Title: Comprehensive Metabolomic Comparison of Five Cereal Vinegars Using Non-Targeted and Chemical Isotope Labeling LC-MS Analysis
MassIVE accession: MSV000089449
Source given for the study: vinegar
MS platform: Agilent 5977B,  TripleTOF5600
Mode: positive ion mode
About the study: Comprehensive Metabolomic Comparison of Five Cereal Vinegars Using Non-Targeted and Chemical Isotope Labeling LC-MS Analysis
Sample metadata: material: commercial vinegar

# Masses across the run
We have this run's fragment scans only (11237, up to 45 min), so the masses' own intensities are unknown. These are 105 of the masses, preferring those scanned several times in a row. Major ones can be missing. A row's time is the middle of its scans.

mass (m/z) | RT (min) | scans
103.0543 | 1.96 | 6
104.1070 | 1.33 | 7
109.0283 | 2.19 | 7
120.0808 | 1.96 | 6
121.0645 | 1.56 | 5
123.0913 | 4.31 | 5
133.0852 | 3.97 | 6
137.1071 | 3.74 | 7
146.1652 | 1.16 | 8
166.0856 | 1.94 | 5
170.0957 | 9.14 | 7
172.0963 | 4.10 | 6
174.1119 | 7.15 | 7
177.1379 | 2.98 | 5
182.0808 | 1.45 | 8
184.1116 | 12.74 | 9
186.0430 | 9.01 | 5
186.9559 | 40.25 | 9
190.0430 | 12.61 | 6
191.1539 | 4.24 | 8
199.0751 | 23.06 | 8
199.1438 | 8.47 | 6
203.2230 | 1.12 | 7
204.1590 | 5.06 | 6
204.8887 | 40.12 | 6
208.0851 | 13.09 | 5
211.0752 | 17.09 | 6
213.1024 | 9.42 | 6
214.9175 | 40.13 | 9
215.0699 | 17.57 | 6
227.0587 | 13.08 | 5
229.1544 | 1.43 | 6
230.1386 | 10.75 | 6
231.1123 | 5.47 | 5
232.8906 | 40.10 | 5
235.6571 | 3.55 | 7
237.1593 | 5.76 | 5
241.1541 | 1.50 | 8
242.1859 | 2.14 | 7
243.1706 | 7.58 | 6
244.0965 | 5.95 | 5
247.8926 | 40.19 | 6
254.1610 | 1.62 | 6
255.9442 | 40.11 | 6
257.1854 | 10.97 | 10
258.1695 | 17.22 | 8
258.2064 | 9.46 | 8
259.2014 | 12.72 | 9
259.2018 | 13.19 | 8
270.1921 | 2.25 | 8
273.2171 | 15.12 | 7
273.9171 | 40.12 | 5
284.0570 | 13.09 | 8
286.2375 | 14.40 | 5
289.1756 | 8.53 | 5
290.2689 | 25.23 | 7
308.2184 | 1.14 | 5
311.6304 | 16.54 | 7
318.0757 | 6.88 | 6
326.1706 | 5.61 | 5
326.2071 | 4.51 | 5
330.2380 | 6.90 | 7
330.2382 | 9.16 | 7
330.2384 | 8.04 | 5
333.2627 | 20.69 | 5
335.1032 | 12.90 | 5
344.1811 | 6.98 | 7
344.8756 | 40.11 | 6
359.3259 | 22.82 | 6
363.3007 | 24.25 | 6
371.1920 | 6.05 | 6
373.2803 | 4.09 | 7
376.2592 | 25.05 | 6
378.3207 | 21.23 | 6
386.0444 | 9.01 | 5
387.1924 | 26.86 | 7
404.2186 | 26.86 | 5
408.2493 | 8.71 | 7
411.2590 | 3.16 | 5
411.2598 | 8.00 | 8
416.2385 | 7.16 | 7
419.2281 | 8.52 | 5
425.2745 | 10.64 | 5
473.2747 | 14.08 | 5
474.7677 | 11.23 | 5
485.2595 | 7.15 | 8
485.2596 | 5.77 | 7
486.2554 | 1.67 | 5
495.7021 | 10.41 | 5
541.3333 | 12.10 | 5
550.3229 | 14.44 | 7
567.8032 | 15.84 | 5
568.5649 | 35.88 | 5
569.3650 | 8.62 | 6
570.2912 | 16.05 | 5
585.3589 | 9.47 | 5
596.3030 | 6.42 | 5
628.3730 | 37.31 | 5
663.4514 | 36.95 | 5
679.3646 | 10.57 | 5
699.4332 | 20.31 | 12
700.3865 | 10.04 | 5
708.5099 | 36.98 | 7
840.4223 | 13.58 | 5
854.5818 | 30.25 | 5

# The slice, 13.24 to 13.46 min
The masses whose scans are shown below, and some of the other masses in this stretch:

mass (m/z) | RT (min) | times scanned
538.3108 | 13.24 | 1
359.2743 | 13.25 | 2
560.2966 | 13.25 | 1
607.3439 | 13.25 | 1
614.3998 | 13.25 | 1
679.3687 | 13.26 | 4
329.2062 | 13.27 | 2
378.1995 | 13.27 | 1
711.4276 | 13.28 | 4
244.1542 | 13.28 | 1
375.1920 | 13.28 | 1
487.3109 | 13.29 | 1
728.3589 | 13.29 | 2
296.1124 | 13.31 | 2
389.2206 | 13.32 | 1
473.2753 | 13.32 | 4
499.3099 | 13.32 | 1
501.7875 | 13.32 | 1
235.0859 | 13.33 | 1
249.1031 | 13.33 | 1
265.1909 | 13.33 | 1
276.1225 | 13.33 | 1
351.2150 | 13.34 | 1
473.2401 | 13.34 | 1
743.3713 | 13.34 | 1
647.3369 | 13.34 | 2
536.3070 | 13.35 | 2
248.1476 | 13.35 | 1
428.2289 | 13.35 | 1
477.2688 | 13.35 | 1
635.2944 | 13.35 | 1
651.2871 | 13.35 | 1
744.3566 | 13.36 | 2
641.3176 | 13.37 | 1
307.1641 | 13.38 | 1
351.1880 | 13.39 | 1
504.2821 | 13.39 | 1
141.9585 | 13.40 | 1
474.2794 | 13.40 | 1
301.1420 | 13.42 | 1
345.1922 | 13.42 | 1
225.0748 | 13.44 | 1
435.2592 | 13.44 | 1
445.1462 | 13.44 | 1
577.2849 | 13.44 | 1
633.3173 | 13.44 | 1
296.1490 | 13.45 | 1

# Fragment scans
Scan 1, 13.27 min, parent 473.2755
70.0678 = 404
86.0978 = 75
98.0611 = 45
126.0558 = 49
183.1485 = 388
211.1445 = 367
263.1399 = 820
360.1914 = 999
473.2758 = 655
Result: Likely formula C25H36N4O5 ([M+H]+, ion C25H37N4O5+). Class: Polypeptides.
Annotated peaks: m/z 98.0611 C5H8NO+; m/z 126.0558 C6H8NO2+; m/z 183.1485 C10H19N2O+; m/z 211.1445 C11H19N2O2+; m/z 263.1399 C14H19N2O3+; m/z 360.1914 C19H26N3O4+; m/z 473.2758 C25H37N4O5+ (precursor)
Ranked candidates for C25H36N4O5 [M+H]+: CCC(C)C(N)C(=O)N1CCCC1C(=O)N1CCCC1C(=O)NC(Cc1ccccc1)C(=O)O (in silico) (6%); CC(C)CC(N)C(=O)N1CCCC1C(=O)N1CCCC1C(=O)NC(Cc1ccccc1)C(=O)O (in silico) (5%); other (89%)

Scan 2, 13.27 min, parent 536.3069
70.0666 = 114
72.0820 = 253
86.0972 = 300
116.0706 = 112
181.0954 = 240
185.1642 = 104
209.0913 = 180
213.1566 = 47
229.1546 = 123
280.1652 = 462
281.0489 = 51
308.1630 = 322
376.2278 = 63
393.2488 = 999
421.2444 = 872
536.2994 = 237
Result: Likely formula C26H41N5O7 ([M+H]+, ion C26H42N5O7+). Class: Polypeptides.
Annotated peaks: m/z 72.0820 C4H10N+; m/z 86.0972 C5H12N+; m/z 116.0706 C5H10NO2+; m/z 185.1642 C10H21N2O+; m/z 229.1546 C11H21N2O3+; m/z 280.1652 C14H22N3O3+; m/z 393.2488 C20H33N4O4+; m/z 421.2444 C21H33N4O5+
Ranked candidates for C26H41N5O7 [M+H]+: CCC(C)C(NC(=O)C(NC(=O)C1CCCN1C(=O)C1CCC(=O)N1)C(C)C)C(=O)N1CCCC1C(=O)O (in silico) (11%); other (89%)

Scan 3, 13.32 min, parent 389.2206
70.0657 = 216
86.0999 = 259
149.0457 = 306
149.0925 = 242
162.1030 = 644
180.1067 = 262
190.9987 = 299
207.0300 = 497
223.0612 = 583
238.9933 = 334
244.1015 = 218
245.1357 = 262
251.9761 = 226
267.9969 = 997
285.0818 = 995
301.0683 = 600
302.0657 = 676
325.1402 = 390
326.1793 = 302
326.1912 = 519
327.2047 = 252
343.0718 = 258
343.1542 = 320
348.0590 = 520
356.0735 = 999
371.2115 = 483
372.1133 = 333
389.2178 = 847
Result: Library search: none. No formula scored well. Precursor loses H2O to 371.2115. Low-mass fragments fit 70.0657 C4H8N+.

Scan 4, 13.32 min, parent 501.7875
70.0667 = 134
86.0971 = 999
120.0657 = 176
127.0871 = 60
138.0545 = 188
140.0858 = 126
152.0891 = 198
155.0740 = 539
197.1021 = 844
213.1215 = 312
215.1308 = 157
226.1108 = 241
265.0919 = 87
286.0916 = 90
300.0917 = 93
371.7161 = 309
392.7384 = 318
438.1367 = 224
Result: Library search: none. No formula scored well. Low-mass fragments fit 120.0657 C4H10NO3+, 86.0971 C5H12N+.

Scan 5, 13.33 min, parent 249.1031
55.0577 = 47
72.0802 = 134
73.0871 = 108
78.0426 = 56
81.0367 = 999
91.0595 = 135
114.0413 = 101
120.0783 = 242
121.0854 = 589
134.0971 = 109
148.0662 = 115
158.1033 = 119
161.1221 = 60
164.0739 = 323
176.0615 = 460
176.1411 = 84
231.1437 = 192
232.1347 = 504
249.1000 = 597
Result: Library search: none. No formula scored well. Low-mass fragments fit 72.0802 C4H10N+.

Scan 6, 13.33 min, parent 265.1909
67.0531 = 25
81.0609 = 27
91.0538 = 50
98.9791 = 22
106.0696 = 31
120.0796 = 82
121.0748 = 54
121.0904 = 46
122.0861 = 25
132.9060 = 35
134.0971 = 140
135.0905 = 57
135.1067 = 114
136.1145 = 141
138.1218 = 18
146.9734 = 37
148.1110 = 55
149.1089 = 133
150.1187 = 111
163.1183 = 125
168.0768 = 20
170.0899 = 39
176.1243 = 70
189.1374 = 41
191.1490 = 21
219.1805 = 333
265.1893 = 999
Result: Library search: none. No formula scored well. Low-mass fragments fit 134.0971 C9H12N+, 91.0538 C7H7+.

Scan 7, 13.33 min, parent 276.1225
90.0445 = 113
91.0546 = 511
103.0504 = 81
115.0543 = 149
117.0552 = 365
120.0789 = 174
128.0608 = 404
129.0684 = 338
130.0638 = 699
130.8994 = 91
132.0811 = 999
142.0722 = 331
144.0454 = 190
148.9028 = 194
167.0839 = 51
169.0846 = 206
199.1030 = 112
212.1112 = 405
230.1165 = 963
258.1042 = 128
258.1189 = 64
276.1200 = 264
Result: Likely formula C15H17NO4 ([M+H]+, ion C15H18NO4+).
Annotated peaks: m/z 91.0546 C7H7+; m/z 115.0543 C9H7+; m/z 117.0552 C5H9O3+; m/z 132.0811 C9H10N+; m/z 144.0454 C9H6NO+; m/z 230.1165 C14H16NO2+ loss of CH2O2
Ranked candidates for C15H17NO4 [M+H]+: CN(C)c1ccc(C=C2C(=O)OC(C)(C)OC2=O)cc1 (9%); C=CCOC(=O)N1Cc2ccccc2CC1CC(=O)O (4%); other (87%)

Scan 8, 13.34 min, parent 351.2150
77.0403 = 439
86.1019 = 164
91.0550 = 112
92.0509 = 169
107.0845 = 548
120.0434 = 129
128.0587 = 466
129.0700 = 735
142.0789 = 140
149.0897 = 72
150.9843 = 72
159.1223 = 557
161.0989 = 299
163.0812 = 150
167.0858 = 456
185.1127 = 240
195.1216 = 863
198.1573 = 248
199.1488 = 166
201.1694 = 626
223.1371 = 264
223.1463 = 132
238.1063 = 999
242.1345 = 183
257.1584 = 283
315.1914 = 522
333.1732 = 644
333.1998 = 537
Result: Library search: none. No formula scored well. Low-mass fragments fit 129.0700 C10H9+, 91.0550 C7H7+.

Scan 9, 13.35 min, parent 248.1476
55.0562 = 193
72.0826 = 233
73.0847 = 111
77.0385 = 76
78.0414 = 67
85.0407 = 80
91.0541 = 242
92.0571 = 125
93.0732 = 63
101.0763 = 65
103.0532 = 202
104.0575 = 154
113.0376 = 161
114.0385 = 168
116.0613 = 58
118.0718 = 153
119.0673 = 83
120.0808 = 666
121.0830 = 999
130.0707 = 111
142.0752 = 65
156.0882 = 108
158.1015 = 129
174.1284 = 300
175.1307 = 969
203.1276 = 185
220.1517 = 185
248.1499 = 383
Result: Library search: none. No formula scored well. Precursor loses CH3NO to 203.1276. Low-mass fragments fit 174.1284 C12H16N+, 120.0808 C8H10N+, 91.0541 C7H7+, 85.0407 C3H5N2O+, 77.0385 C6H5+.

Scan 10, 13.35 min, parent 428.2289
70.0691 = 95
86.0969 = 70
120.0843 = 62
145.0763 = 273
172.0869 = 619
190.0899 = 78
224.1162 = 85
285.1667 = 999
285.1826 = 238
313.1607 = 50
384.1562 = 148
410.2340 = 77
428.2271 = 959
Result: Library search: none. No formula scored well. Low-mass fragments fit 145.0763 C9H9N2+, 86.0969 C5H12N+.

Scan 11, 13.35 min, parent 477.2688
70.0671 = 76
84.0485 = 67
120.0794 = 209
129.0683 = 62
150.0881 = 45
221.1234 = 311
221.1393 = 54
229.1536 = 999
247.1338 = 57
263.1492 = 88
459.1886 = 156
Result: Likely formula C24H36N4O6 ([M+H]+, ion C24H37N4O6+).
Annotated peaks: m/z 150.0881 C4H12N3O3+; m/z 221.1234 C7H17N4O4+; m/z 229.1536 C11H21N2O3+; m/z 247.1338 C15H19O3+

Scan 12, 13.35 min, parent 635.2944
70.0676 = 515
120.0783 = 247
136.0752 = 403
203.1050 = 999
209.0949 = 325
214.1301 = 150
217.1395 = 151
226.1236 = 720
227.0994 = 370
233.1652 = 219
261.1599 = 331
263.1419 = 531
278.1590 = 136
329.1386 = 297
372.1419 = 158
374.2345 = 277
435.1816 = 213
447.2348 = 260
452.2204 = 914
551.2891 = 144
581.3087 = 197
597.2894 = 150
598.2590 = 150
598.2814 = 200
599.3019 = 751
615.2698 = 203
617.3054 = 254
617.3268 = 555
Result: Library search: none. No formula scored well.

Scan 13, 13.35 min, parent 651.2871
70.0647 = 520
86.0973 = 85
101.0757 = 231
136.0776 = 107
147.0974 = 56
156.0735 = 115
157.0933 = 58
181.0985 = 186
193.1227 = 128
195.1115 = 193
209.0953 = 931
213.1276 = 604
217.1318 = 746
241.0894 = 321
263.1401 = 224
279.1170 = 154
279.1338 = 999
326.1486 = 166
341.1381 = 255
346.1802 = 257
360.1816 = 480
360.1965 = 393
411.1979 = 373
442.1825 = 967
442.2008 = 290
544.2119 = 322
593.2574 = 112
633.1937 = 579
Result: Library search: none. No formula scored well. Low-mass fragments fit 86.0973 C5H12N+, 70.0647 C4H8N+.

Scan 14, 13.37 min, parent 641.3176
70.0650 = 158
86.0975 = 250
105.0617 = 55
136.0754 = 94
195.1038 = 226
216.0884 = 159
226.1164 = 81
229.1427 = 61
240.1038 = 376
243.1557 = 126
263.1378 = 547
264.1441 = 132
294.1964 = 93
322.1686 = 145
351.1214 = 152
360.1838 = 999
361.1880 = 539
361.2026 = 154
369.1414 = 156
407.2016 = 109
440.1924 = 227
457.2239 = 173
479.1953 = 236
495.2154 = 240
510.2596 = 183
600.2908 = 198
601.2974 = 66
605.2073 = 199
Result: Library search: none. No formula scored well. Low-mass fragments fit 86.0975 C5H12N+, 70.0650 C4H8N+.

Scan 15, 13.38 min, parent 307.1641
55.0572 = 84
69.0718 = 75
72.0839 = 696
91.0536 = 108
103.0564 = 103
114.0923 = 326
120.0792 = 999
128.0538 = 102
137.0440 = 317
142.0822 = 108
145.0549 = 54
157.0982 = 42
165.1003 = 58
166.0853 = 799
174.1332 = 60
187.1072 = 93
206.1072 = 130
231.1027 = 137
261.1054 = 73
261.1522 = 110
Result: Composition C16H23N2O4+; not identified further. A better scan would help confirm this.

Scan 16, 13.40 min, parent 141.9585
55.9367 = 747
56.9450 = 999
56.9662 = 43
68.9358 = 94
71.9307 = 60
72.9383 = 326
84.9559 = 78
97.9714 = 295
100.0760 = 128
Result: Reads as inorganic or metal-containing ion.

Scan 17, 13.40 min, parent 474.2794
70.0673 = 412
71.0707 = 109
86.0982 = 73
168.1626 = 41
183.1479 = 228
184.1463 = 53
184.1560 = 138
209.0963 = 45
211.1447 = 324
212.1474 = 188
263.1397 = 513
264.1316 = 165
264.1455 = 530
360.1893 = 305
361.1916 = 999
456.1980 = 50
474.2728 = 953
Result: Likely formula C25H36N4O5 ([M+H]+, ion C25H37N4O5+). What was isolated is the M+1 isotope of that ion.

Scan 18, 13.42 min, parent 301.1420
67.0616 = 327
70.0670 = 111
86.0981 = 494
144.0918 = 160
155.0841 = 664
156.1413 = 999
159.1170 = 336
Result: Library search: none. No formula scored well. Precursor loses C6H10O4 to 155.0841. Low-mass fragments fit 159.1170 C12H15+.

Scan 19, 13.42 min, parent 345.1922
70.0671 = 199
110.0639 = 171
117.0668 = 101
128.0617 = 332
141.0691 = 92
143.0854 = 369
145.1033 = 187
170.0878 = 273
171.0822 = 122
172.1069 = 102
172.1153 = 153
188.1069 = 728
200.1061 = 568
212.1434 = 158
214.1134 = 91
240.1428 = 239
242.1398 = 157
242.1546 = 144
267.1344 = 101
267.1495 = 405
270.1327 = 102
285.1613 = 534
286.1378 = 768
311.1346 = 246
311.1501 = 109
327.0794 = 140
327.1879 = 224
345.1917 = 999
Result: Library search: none. No formula scored well. Low-mass fragments fit 143.0854 C11H11+.

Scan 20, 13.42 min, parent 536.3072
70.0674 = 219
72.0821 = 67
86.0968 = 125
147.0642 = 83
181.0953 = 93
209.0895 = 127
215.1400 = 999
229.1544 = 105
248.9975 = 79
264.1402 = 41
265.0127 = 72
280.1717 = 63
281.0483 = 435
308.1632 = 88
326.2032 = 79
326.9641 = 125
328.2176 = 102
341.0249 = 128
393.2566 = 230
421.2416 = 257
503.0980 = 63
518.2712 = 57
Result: Likely formula C26H41N5O7 ([M+H]+, ion C26H42N5O7+). A better scan would help confirm this.
Annotated peaks: m/z 86.0968 C5H12N+; m/z 215.1400 C10H19N2O3+; m/z 229.1544 C11H21N2O3+; m/z 264.1402 C18H18NO+; m/z 280.1717 C19H22NO+; m/z 326.2032 C11H28N5O6+; m/z 328.2176 C11H30N5O6+; m/z 393.2566 C25H33N2O2+

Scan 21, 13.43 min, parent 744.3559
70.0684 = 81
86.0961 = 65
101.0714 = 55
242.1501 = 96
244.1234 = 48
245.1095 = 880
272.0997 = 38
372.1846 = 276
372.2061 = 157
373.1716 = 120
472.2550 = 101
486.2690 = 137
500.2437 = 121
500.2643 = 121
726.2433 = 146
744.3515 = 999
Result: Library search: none. No formula scored well. Low-mass fragments fit 101.0714 C4H9N2O+, 86.0961 C5H12N+.

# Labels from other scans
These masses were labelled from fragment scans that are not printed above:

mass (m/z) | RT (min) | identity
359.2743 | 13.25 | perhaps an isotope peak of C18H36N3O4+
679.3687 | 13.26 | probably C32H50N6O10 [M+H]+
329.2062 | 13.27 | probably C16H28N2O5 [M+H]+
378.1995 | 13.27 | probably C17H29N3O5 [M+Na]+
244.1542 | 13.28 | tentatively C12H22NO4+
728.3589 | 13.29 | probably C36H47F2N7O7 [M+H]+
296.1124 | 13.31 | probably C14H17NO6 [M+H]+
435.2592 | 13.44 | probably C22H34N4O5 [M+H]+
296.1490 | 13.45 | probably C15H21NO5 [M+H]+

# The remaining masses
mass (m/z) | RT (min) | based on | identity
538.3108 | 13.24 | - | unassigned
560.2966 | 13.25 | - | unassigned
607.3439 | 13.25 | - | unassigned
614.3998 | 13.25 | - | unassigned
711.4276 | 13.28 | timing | probably [2M+H]+ of the molecule that gives 378.1995 (C17H29N3O5)
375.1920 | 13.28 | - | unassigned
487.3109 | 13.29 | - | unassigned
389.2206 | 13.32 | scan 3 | unassigned
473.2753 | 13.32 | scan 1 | probably C25H36N4O5 [M+H]+
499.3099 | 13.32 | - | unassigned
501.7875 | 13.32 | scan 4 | unassigned
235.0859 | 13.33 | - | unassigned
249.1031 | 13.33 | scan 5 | unassigned
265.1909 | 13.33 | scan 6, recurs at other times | unassigned (perhaps background, or a peak's tail)
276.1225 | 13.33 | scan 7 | probably C15H17NO4 [M+H]+
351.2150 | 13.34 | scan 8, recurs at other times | unassigned (perhaps background, or a peak's tail)
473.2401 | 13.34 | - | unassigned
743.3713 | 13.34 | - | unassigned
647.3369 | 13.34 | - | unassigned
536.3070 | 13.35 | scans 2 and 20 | probably C26H41N5O7 [M+H]+
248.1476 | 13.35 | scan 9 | unassigned
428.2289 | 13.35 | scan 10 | unassigned
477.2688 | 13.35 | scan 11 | probably C24H36N4O6 [M+H]+
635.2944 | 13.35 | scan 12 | unassigned
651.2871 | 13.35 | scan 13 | unassigned
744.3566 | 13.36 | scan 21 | unassigned
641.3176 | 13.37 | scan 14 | unassigned
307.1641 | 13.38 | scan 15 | probably C16H23N2O4+
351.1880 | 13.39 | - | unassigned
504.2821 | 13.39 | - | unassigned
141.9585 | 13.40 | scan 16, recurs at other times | probably an inorganic or metal-containing ion (perhaps background, or a peak's tail)
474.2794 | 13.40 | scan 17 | perhaps an isotope peak of C25H37N4O5+
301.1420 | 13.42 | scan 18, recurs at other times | unassigned (perhaps background, or a peak's tail)
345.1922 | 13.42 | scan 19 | unassigned
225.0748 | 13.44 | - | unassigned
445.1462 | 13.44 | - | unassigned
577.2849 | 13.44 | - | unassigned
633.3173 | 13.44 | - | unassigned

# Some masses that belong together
- At 13.27 min, 2 masses probably come from one molecule, C17H29N3O5: 378.1995 [M+Na]+ and 711.4276 [2M+H]+.